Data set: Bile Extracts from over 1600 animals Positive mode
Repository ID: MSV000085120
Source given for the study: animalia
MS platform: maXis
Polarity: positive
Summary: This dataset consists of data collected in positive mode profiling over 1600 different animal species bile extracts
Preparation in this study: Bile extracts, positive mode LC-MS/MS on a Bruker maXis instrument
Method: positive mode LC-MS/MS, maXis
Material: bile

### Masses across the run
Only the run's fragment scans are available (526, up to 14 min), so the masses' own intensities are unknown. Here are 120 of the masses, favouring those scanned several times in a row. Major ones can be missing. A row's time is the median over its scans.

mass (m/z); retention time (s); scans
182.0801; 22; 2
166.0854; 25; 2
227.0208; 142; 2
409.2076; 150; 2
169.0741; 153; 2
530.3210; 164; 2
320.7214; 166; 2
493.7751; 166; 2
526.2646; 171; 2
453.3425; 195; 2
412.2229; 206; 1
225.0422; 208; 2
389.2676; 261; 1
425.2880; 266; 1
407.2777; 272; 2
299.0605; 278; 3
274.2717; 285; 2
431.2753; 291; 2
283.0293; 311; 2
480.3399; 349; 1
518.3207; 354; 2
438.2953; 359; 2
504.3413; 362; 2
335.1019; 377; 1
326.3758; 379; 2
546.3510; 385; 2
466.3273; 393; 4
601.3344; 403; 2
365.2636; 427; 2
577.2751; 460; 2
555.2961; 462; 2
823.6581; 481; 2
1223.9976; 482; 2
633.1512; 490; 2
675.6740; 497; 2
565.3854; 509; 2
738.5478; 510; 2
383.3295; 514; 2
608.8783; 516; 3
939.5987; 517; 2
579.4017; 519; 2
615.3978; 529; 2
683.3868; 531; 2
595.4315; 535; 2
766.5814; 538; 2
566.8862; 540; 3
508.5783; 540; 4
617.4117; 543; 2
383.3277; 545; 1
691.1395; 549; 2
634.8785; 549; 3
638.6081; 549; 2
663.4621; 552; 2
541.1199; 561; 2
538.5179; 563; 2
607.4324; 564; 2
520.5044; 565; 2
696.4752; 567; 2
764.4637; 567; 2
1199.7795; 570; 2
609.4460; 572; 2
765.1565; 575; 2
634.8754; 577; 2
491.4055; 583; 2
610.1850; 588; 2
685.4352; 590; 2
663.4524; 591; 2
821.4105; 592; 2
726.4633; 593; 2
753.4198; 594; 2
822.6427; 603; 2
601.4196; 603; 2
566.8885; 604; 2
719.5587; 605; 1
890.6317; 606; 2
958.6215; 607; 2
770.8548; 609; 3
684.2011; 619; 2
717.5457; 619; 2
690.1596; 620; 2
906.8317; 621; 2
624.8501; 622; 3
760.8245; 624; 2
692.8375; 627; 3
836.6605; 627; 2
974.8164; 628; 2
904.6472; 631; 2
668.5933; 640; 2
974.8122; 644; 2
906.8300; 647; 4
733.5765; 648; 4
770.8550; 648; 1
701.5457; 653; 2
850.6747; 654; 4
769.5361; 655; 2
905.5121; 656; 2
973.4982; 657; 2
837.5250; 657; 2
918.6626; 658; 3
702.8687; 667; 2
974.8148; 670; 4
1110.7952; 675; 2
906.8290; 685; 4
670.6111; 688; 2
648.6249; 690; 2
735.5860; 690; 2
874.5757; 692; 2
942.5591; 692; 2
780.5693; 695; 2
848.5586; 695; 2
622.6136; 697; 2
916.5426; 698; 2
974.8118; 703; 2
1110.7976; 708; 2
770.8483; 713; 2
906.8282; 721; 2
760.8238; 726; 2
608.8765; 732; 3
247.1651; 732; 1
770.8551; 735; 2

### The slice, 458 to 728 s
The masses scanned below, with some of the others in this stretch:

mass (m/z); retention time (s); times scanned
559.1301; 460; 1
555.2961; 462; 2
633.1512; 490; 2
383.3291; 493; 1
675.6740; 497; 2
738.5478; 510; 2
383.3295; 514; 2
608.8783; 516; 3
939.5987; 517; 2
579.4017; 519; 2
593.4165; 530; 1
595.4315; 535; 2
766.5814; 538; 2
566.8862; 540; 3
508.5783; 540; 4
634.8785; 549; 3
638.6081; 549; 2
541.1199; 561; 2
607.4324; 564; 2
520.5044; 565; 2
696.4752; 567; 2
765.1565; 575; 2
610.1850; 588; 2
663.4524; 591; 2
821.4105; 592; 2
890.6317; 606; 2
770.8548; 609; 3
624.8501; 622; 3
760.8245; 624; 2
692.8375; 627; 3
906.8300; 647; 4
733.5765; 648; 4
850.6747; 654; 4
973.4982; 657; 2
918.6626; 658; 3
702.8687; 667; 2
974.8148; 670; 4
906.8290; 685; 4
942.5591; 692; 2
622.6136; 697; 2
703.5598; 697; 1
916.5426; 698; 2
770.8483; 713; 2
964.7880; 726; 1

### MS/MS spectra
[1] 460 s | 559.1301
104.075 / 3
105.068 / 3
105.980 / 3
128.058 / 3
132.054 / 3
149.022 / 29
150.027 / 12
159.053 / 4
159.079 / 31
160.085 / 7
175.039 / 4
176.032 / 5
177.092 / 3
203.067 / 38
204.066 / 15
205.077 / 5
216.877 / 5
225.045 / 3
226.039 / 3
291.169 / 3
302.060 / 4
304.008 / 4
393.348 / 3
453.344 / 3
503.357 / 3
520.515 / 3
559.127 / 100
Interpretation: Candidate ion formulas, none certain: C25H29NaO11P+, score 0.09. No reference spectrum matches.

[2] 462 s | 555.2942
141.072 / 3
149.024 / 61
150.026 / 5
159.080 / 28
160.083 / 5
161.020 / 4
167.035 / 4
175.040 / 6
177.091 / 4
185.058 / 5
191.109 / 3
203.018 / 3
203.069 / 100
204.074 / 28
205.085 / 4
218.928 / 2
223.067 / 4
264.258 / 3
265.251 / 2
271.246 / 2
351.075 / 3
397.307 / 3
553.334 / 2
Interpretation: Ion formula probably C27H48NaO8S+. A better scan would help confirm this.
Peaks: 177.091: C11H13O2+ | 159.080: C11H11O+ | 149.024: C8H5O3+

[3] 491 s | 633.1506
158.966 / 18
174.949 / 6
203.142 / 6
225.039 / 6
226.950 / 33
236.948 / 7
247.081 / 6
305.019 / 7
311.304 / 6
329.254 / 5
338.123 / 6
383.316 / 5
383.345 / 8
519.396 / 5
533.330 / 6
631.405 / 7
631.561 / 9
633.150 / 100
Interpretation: Reads as siloxane background ion. A better scan would help confirm this.

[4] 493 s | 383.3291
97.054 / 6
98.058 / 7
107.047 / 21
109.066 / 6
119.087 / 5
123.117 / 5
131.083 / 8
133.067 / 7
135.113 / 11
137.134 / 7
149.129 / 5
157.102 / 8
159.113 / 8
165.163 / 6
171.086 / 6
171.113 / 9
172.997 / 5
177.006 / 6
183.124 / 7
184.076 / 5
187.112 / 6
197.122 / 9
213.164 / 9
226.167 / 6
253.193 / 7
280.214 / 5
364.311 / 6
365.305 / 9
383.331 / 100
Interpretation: Small ions: 165.163 C12H21+, 123.117 C9H15+. Formula: undetermined. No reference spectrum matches.

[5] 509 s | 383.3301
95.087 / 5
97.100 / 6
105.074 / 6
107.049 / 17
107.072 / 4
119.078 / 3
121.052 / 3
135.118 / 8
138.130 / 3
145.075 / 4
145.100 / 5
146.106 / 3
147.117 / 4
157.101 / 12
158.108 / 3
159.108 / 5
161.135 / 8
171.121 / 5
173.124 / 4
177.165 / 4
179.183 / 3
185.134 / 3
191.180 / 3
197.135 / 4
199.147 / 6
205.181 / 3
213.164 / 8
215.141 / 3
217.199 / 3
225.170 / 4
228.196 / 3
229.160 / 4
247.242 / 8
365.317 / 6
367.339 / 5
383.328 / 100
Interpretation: The ion is C27H43O+.

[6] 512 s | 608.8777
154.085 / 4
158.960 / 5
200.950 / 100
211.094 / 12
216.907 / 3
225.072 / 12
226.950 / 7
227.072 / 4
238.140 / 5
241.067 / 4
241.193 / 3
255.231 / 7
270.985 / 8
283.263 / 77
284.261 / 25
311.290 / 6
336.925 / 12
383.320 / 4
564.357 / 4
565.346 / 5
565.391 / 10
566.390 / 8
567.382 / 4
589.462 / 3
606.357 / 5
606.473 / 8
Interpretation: Reads as inorganic or metal-containing ion. A better scan would help confirm this.

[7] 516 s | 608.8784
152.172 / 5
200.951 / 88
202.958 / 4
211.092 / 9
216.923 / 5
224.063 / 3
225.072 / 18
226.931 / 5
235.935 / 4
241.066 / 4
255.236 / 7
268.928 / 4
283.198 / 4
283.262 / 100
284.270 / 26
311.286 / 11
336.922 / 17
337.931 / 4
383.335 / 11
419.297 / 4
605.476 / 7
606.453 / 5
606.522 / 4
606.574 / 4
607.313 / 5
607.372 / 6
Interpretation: Reads as inorganic or metal-containing ion. A better scan would help confirm this.

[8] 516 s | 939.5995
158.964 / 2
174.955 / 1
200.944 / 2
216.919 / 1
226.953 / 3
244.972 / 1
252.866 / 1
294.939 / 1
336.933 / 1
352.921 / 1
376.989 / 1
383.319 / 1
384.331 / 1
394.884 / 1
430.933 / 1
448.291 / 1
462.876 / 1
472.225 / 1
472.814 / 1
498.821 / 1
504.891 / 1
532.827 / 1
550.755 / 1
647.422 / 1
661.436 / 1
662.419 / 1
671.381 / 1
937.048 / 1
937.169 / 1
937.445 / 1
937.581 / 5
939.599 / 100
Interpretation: Ion formula probably C51H88O13P+. A better scan would help confirm this.

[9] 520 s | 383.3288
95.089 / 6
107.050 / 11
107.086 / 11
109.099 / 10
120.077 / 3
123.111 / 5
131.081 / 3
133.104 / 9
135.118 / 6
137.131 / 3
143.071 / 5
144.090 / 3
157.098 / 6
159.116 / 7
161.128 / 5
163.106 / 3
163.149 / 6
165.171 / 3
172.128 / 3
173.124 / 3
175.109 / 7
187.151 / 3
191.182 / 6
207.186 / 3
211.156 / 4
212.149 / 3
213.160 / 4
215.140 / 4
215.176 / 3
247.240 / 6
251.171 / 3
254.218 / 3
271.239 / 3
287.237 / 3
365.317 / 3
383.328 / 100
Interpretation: Tentatively CC(C)CCCC(C)C1CCC2C3=CC=C4CC(=O)CCC4(C)C3CCC21C (C27H42O, [M+H]+).

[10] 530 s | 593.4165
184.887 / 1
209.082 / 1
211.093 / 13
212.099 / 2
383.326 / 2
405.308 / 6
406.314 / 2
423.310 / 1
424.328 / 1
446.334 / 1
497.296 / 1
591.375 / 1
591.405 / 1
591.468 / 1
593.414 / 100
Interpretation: Tentatively CC(C)CCCC(C)C1CCC2C3C(=O)C=C4CC(OC(=O)CCCCCCCC(=O)O)CCC4(C)C3CCC12C (C36H58O5, [M+Na]+). Likely class: Steroids and steroid derivatives.
Peaks: 593.414: precursor | 405.308: C27H42NaO+ | 211.093: C9H16NaO4+
Candidates for C36H58O5 [M+Na]+, with the chance of each: 0.62 CC(C)CCCC(C)C1CCC2C3C(=O)C=C4CC(OC(=O)CCCCCCCC(=O)O)CCC4(C)C3CCC12C | 0.05 CC(C)CCC(=O)C(C)C1CCC2C3CC=C4CC(OC(=O)CCCCCCCC(=O)O)CCC4(C)C3CCC12C | 0.33 not listed

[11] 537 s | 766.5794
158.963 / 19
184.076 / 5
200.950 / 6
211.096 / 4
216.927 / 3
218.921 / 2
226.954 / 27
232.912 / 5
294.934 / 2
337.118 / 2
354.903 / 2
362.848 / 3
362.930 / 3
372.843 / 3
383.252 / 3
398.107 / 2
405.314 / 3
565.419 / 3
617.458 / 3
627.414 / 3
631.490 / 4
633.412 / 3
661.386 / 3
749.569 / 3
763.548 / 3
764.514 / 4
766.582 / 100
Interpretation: Ion formula probably C42H81NNaO9+. This ion alone may not settle the call.

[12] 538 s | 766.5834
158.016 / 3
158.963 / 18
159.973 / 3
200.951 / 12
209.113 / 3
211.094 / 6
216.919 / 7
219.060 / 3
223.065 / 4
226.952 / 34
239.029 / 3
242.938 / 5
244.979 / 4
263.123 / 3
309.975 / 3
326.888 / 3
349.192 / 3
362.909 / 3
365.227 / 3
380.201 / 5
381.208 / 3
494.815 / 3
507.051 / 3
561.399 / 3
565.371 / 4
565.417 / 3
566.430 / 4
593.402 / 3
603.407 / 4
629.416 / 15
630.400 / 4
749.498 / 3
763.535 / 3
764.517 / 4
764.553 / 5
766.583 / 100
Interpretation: Ion formula probably C42H81NNaO9+. This ion alone may not settle the call.

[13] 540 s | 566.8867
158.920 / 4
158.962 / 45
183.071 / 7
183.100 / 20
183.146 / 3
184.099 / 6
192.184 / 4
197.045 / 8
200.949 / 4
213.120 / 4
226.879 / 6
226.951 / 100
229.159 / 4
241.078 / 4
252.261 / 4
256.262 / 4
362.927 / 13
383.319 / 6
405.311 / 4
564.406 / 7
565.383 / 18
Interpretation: Reads as salt cluster ion. A better scan would help confirm this.

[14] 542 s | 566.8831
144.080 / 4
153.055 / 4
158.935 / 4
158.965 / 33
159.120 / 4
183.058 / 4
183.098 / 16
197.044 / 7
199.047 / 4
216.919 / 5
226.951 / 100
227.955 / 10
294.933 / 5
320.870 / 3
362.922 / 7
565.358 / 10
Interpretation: Probably not a sample metabolite as such: salt cluster ion, C8O8F12Na5+.

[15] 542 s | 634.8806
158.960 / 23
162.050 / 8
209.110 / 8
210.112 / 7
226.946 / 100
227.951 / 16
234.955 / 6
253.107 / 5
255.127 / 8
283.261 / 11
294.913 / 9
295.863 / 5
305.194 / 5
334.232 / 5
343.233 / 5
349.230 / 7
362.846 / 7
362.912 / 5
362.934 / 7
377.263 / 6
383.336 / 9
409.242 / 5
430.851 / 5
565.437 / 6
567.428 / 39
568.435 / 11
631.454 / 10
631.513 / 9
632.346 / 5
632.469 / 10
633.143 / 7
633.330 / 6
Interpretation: Reads as salt cluster ion. A better scan would help confirm this.

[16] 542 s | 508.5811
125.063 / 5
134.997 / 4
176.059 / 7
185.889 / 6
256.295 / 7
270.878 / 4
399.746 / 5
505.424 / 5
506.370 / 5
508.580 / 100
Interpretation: Ion formula probably C35H74N+. A better scan would help confirm this.

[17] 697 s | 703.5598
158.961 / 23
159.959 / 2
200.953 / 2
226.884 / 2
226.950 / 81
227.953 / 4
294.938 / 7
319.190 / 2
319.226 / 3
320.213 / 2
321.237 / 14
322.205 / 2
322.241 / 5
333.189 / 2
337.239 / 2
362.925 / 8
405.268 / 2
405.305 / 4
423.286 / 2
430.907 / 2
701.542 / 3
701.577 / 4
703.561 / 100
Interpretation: Ion formula probably C45H76NaO4+. A better scan would help confirm this.

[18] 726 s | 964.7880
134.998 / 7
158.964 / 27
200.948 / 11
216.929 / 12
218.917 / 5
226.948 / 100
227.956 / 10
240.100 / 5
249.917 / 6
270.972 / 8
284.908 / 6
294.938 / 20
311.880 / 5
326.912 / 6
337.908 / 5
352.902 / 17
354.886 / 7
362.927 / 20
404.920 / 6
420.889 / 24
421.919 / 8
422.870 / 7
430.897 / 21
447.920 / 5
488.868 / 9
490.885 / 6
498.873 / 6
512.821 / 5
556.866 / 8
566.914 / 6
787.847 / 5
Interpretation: Probably not a sample metabolite as such: salt cluster ion, C13H13O26ClNa15+. A better scan would help confirm this.

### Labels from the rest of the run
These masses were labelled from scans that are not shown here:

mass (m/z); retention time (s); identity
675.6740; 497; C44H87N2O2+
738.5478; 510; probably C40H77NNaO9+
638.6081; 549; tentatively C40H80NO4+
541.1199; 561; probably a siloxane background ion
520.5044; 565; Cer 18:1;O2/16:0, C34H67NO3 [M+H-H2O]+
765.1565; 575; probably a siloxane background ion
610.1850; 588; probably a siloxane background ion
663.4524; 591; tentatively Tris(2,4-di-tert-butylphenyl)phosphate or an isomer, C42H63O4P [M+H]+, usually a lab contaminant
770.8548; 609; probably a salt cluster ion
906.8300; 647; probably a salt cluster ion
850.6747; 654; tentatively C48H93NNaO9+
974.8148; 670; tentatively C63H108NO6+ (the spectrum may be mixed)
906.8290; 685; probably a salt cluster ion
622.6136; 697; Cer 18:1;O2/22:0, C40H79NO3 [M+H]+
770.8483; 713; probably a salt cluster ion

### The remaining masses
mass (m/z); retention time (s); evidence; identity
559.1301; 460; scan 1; not assigned
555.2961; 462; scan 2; tentatively C27H48NaO8S+
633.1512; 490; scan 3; probably a siloxane background ion
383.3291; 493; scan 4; not assigned
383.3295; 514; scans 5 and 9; tentatively CC(C)CCCC(C)C1CCC2C3=CC=C4CC(=O)CCC4(C)C3CCC21C, C27H42O [M+H]+
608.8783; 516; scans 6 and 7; probably an inorganic or metal-containing ion
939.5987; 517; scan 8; tentatively C51H88O13P+
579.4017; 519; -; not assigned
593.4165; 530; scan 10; tentatively CC(C)CCCC(C)C1CCC2C3C(=O)C=C4CC(OC(=O)CCCCCCCC(=O)O)CCC4(C)C3CCC12C, C36H58O5 [M+Na]+
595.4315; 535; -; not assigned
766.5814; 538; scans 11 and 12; tentatively C42H81NNaO9+
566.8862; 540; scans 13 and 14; probably a salt cluster ion
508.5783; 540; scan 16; tentatively C35H74N+
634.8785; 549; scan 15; probably a salt cluster ion
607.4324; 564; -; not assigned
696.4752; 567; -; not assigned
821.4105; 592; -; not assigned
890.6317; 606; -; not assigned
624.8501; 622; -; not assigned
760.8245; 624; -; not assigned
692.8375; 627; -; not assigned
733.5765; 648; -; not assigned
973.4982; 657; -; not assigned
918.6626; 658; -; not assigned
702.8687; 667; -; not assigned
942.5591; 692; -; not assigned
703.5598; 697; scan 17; tentatively C45H76NaO4+
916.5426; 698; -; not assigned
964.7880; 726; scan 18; probably a salt cluster ion